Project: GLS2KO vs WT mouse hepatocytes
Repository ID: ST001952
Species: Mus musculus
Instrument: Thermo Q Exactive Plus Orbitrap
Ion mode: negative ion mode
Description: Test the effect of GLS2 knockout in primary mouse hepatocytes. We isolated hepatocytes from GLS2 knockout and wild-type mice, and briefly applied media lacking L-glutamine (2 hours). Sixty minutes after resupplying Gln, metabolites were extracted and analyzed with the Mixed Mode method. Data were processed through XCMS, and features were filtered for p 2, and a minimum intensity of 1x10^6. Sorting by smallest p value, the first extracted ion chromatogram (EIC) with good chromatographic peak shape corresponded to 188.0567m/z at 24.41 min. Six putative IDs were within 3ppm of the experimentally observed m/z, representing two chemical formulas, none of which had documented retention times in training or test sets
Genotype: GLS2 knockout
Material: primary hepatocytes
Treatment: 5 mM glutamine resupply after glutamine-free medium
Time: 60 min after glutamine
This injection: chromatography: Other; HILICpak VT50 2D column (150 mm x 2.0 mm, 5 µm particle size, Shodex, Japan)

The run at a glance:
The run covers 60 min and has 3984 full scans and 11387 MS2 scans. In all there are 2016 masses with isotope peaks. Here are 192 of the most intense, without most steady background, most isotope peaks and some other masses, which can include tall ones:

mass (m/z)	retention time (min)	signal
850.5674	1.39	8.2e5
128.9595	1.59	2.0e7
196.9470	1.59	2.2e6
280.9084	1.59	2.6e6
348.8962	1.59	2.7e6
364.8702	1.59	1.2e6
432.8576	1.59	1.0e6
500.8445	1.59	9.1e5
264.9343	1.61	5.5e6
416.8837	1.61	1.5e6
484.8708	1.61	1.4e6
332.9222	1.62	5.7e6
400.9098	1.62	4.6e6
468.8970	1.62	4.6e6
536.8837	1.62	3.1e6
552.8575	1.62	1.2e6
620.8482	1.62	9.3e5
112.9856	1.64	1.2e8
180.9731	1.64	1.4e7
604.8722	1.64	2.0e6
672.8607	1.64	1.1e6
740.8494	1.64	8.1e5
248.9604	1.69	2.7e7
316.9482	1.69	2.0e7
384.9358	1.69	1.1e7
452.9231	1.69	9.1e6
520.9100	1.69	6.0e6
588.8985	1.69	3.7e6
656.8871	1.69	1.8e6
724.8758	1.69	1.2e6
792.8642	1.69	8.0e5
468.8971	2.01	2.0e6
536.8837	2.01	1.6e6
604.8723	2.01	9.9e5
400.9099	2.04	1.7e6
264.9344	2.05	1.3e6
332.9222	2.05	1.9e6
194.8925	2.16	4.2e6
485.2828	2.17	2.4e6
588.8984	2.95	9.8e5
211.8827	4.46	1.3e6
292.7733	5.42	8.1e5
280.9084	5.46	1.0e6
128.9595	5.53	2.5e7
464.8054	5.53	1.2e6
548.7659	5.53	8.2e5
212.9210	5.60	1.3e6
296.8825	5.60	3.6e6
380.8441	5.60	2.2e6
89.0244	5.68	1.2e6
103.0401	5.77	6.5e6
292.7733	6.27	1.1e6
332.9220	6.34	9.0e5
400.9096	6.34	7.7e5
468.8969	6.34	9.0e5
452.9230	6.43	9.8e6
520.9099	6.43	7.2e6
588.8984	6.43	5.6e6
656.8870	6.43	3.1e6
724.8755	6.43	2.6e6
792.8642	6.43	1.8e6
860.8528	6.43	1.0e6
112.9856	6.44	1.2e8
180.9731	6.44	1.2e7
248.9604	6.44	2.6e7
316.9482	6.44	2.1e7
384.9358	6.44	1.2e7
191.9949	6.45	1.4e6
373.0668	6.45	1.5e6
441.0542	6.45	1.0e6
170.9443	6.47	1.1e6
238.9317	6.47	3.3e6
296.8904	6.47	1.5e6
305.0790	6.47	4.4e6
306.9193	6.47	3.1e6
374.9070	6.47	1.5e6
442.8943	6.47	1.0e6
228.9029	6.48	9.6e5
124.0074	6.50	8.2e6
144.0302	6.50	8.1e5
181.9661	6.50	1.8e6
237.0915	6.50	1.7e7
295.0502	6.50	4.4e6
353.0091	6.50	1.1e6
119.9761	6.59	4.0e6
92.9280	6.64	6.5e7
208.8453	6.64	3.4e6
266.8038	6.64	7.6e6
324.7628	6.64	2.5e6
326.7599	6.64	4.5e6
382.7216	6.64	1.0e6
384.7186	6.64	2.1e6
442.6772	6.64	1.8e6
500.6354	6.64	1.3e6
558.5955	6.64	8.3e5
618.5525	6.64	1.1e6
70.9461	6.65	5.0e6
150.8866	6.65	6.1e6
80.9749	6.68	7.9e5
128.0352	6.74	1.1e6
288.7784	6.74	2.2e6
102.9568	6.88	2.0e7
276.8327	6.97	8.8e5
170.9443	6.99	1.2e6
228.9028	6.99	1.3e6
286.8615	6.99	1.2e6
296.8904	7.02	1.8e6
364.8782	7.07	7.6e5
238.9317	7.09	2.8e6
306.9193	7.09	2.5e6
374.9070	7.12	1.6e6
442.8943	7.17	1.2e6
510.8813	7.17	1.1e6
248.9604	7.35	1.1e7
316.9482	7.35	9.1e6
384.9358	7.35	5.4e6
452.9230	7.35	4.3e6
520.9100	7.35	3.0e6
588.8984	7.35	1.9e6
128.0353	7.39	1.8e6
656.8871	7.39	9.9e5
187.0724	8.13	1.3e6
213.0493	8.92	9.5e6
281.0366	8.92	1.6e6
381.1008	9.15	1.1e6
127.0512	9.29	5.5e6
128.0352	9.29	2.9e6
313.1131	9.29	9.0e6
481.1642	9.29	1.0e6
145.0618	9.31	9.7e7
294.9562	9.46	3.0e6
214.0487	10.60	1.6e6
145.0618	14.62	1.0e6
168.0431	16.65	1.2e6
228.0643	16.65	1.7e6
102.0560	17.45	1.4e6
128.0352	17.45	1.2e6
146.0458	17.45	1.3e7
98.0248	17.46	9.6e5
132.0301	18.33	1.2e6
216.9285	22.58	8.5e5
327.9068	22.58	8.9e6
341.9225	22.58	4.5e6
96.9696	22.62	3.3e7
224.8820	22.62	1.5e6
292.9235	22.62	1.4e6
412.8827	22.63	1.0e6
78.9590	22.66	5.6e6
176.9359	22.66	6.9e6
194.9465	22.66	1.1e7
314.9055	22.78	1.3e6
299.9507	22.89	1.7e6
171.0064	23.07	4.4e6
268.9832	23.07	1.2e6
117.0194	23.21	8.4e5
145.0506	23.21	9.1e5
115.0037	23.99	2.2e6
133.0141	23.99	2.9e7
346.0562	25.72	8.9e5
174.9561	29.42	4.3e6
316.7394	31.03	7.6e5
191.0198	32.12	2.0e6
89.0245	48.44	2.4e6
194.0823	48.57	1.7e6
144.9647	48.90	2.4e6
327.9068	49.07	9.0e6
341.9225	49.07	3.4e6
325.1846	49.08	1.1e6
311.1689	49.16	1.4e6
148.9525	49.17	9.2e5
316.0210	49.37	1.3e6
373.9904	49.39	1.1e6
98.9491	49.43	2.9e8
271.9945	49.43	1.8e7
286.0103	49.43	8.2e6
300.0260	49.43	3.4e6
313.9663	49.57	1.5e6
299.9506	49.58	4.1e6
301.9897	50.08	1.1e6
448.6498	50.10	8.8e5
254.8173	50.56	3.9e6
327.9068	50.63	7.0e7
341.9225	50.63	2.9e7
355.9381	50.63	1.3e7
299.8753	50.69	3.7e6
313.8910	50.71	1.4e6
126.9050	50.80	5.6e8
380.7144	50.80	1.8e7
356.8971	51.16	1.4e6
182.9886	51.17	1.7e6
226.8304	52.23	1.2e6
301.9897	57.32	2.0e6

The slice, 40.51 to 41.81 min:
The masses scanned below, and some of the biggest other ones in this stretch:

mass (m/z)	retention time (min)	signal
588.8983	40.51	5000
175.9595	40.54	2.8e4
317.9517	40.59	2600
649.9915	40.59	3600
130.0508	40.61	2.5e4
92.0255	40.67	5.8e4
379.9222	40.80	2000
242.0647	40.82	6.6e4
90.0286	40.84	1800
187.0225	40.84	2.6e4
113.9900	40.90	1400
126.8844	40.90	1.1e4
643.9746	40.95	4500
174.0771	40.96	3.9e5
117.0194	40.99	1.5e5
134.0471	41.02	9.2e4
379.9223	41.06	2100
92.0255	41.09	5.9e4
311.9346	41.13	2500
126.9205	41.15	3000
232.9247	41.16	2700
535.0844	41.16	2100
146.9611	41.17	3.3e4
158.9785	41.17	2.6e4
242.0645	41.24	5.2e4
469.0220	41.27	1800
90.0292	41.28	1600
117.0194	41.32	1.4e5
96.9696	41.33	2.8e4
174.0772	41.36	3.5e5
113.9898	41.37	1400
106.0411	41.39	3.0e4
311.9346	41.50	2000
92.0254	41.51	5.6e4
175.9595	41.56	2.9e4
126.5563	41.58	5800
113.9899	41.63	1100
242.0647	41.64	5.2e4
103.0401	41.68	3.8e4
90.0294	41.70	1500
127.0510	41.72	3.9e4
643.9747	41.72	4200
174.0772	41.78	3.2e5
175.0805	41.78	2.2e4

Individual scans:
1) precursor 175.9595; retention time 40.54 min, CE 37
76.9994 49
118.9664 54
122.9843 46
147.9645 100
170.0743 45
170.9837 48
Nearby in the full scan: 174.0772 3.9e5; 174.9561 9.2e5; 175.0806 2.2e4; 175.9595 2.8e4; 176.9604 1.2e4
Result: Reads as inorganic or metal-containing ion. Estimated probability 0.65.

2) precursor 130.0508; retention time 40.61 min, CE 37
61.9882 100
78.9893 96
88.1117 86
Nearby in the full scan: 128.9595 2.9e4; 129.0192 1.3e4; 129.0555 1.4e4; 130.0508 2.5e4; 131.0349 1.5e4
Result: Ion formula probably C5H8NO3-.

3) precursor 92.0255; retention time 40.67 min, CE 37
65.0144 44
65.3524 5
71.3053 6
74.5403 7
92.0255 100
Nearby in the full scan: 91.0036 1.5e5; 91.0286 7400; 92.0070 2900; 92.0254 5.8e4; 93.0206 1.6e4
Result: Ion formula probably C4H2N3-. May be an in-source fragment. Estimated probability 0.81.
Fragment ions: 65.0144 C3HN2- (loss of HCN) | 92.0255 precursor

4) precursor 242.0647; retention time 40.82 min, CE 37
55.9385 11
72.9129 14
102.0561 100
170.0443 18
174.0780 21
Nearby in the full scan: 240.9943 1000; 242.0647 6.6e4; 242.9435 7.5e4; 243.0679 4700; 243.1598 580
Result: Ion C8H13NNaO6-, likely [M-H+HCOONa]- of C7H13NO4; structure open. This ion alone may not settle the call. Estimated probability 0.92.
Fragment ions: 102.0561 C4H8NO2- | 170.0443 C5H9NNaO4- (loss of C3H4O2) | 174.0780 C7H12NO4- (loss of CHNaO2)

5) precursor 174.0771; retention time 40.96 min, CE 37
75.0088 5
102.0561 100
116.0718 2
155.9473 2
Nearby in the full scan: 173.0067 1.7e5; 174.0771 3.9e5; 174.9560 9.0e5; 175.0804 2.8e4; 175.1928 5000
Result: Ion C7H12NO4-, likely [M-H]- of C7H13NO4; structure open. Estimated probability 0.98.
Fragment ions: 75.0088 C2H3O3- (loss of C5H9NO) | 102.0561 C4H8NO2- (loss of C3H4O2)

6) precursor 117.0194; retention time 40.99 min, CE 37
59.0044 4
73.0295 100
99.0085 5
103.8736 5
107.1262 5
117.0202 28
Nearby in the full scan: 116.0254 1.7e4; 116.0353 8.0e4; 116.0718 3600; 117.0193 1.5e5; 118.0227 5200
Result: Ion C4H5O4-, likely [M-H]- of C4H6O4; structure open. Estimated probability 0.86.
Candidates for C4H6O4 [M-H]-, with the chance of each: Succinic acid, O=C(O)CCC(=O)O (8%) | CC(O)C(=O)C(=O)O (7%) | Methylmalonic acid, CC(C(=O)O)C(=O)O (3%) | other (82%)
Fragment ions: 73.0295 C3H5O2- (loss of CO2) | 99.0085 C4H3O3- (loss of H2O) | 117.0202 precursor

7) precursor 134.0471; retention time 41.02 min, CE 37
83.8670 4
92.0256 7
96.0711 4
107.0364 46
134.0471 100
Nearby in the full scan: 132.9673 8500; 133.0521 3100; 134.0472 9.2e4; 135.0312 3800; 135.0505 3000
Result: Ion C5H4N5-, likely [M-H]- of C5H5N5; structure open. Estimated probability 0.97.
Candidates for C5H5N5 [M-H]-, with the chance of each: Adenine, Nc1nc[nH]c2ncnc1-2 (30%) | 1H-Pyrazolo[3,4-d]pyrimidin-4-amine, Nc1ncnc2[nH]ncc12 (5%) | other (65%)
Fragment ions: 92.0256 C4H2N3- (loss of CH2N2) | 107.0364 C4H3N4- (loss of HCN) | 134.0471 precursor

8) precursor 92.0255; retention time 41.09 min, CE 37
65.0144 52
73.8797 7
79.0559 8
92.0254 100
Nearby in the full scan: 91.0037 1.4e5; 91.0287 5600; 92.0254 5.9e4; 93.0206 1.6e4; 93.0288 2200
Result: Ion C4H2N3-, likely [M-H]- of C4H3N3; structure open. Estimated probability 0.90.
Candidates for C4H3N3 [M-H]-, with the chance of each: 2-(aminomethylidene)propanedinitrile, N#CC(C#N)=CN (11%) | other (89%)
Fragment ions: 65.0144 C3HN2- (loss of HCN) | 92.0254 precursor

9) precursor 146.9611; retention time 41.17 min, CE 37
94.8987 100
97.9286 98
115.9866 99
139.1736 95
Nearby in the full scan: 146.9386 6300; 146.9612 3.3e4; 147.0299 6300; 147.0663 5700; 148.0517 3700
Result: Reads as inorganic or metal-containing ion. Estimated probability 0.65.

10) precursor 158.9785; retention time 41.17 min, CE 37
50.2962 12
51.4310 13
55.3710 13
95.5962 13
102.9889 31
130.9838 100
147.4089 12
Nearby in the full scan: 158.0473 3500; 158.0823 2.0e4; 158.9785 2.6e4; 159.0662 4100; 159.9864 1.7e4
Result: Reads as magnesium adduct ion (MgC3H3O6-). Estimated probability 0.86.

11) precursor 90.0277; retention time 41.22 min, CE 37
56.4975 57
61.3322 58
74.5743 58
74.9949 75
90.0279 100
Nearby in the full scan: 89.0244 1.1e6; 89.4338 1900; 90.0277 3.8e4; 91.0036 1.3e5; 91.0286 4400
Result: Ion formula probably C3H5O3-. The selected precursor is its M+1 isotope peak.

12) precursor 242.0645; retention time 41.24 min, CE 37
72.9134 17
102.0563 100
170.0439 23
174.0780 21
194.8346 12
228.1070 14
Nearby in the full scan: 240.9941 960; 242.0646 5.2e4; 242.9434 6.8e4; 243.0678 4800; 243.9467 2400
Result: Ion C8H13NNaO6-, likely [M-H+HCOONa]- of C7H13NO4; structure open. This ion alone may not settle the call. Estimated probability 0.92.
Fragment ions: 102.0563 C4H8NO2- | 170.0439 C5H9NNaO4- (loss of C3H4O2) | 174.0780 C7H12NO4- (loss of CHNaO2)

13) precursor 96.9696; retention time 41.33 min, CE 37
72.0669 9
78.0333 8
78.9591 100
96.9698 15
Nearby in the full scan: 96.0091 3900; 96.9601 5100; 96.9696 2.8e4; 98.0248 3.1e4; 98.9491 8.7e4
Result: Ion formula probably CH2ClO3-. Estimated probability 0.71.
Candidates for CH3ClO3 [M-H]-, with the chance of each: chloromethanetriol, OC(O)(O)Cl (14%) | other (86%)
Fragment ions: 78.9591 CClO2- (loss of H2O) | 96.9698 precursor

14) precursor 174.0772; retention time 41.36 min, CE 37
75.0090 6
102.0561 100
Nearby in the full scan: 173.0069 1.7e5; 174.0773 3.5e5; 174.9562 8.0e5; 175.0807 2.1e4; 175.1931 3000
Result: Ion C7H12NO4-, likely [M-H]- of C7H13NO4; structure open. Estimated probability 0.98.
Fragment ions: 75.0090 C2H3O3- (loss of C5H9NO) | 102.0561 C4H8NO2- (loss of C3H4O2)

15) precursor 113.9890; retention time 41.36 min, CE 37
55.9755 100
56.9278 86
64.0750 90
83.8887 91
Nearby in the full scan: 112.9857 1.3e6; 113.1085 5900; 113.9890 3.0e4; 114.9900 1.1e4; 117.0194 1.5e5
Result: Reads as inorganic or metal-containing ion. Estimated probability 0.65.

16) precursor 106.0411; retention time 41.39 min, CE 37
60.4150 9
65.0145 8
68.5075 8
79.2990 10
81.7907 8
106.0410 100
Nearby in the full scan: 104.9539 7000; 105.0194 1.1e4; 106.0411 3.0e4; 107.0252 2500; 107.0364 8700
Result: Ion formula probably C5H4N3-. May be an in-source fragment.

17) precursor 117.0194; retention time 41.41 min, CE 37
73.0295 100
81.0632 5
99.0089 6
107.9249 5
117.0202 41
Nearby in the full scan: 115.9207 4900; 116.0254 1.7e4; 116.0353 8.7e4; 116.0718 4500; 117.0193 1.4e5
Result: Ion C4H5O4-, likely [M-H]- of C4H6O4; structure open. Estimated probability 0.99.
Candidates for C4H6O4 [M-H]-, with the chance of each: Succinic acid, O=C(O)CCC(=O)O (48%) | other (52%)
Fragment ions: 73.0295 C3H5O2- (loss of CO2) | 99.0089 C4H3O3- (loss of H2O) | 117.0202 precursor

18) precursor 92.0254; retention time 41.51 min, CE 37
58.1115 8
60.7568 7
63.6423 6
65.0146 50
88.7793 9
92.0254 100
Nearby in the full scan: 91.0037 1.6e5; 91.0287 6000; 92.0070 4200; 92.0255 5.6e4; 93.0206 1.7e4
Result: Ion formula probably C4H2N3-. May be an in-source fragment. Estimated probability 0.86.
Fragment ions: 65.0146 C3HN2- (loss of HCN) | 92.0254 precursor

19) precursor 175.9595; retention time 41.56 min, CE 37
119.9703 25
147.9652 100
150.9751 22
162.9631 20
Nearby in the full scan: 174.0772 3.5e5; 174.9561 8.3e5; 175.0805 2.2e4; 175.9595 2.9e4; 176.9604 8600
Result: Reads as inorganic or metal-containing ion. Estimated probability 0.65.

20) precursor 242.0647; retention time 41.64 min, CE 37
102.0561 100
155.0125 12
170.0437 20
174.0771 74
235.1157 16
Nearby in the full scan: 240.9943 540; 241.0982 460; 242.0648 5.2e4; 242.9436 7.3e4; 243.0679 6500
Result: Ion C8H13NNaO6-, likely [M-H+HCOONa]- of C7H13NO4; structure open. This ion alone may not settle the call. Estimated probability 0.92.
Fragment ions: 102.0561 C4H8NO2- | 170.0437 C5H9NNaO4- (loss of C3H4O2) | 174.0771 C7H12NO4- (loss of CHNaO2)

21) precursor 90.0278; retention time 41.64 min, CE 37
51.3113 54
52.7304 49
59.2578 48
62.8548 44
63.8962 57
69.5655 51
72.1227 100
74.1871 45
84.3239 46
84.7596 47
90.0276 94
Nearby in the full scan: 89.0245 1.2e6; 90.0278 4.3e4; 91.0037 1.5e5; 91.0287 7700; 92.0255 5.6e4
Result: The ion is C3H5O3-. The selected precursor is its M+1 isotope peak.

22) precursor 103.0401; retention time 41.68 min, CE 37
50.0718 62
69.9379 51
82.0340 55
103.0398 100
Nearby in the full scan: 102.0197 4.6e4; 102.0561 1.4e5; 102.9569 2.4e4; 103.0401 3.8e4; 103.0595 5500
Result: The ion is C4H7O3-. Much of the strong signal is not assigned to this ion.

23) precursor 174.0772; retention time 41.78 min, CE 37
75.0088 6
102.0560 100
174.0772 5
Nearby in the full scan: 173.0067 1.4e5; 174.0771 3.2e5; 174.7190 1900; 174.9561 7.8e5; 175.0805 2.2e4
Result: Ion C7H12NO4-, likely [M-H]- of C7H13NO4; structure open. Estimated probability 0.98. Likely class: Carboxylic acids and derivatives.
Fragment ions: 75.0088 C2H3O3- (loss of C5H9NO) | 102.0560 C4H8NO2- (loss of C3H4O2) | 174.0772 precursor

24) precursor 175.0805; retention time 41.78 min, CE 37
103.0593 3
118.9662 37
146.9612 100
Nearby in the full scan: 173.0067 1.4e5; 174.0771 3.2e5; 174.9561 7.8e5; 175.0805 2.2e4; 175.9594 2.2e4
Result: The ion is C7H12NO4-. The selected precursor is its M+1 isotope peak. The spectrum may be mixed.

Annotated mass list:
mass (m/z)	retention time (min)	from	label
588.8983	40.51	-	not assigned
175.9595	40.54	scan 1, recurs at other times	probably an inorganic or metal-containing ion (perhaps background, or a peak's tail)
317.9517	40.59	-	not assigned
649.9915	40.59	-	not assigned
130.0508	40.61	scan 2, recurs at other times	tentatively C5H8NO3- (perhaps background, or a peak's tail)
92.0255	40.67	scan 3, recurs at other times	tentatively C4H2N3- (perhaps background, or a peak's tail)
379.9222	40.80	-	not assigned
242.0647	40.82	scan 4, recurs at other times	probably C7H13NO4 [M-H+HCOONa]- (perhaps background, or a peak's tail)
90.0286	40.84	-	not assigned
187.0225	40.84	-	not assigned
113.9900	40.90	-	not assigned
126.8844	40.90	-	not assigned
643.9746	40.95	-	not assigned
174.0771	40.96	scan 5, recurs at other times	probably C7H13NO4 [M-H]- (perhaps background, or a peak's tail)
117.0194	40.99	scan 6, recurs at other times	probably C4H6O4 [M-H]- (perhaps background, or a peak's tail)
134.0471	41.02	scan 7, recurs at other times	probably C5H5N5 [M-H]- (perhaps background, or a peak's tail)
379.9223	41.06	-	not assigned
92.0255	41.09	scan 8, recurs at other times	probably C4H3N3 [M-H]- (perhaps background, or a peak's tail)
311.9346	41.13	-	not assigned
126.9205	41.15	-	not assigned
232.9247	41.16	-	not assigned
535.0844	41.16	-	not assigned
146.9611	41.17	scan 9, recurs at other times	probably an inorganic or metal-containing ion (perhaps background, or a peak's tail)
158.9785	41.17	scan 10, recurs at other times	probably a magnesium adduct ion (perhaps background, or a peak's tail)
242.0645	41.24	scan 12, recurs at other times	probably C7H13NO4 [M-H+HCOONa]- (perhaps background, or a peak's tail)
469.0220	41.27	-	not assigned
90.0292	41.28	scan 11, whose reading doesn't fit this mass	not assigned
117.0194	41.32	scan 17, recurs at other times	probably C4H6O4 [M-H]- (perhaps background, or a peak's tail)
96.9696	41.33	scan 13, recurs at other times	tentatively CH2ClO3- (perhaps background, or a peak's tail)
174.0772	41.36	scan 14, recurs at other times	probably C7H13NO4 [M-H]- (perhaps background, or a peak's tail)
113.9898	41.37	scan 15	probably an inorganic or metal-containing ion
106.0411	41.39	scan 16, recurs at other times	tentatively C5H4N3- (perhaps background, or a peak's tail)
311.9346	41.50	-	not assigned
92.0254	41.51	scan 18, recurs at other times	tentatively C4H2N3- (perhaps background, or a peak's tail)
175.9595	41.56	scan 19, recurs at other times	probably an inorganic or metal-containing ion (perhaps background, or a peak's tail)
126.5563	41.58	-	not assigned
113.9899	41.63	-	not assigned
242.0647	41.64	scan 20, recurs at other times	probably C7H13NO4 [M-H+HCOONa]- (perhaps background, or a peak's tail)
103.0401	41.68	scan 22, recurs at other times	probably C4H7O3- (the spectrum may be mixed) (perhaps background, or a peak's tail)
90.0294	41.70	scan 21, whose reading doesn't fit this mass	not assigned
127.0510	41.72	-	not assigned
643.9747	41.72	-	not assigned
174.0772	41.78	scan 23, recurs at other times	probably C7H13NO4 [M-H]- (perhaps background, or a peak's tail)
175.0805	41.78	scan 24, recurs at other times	perhaps an isotope peak of C7H12NO4- (perhaps background, or a peak's tail)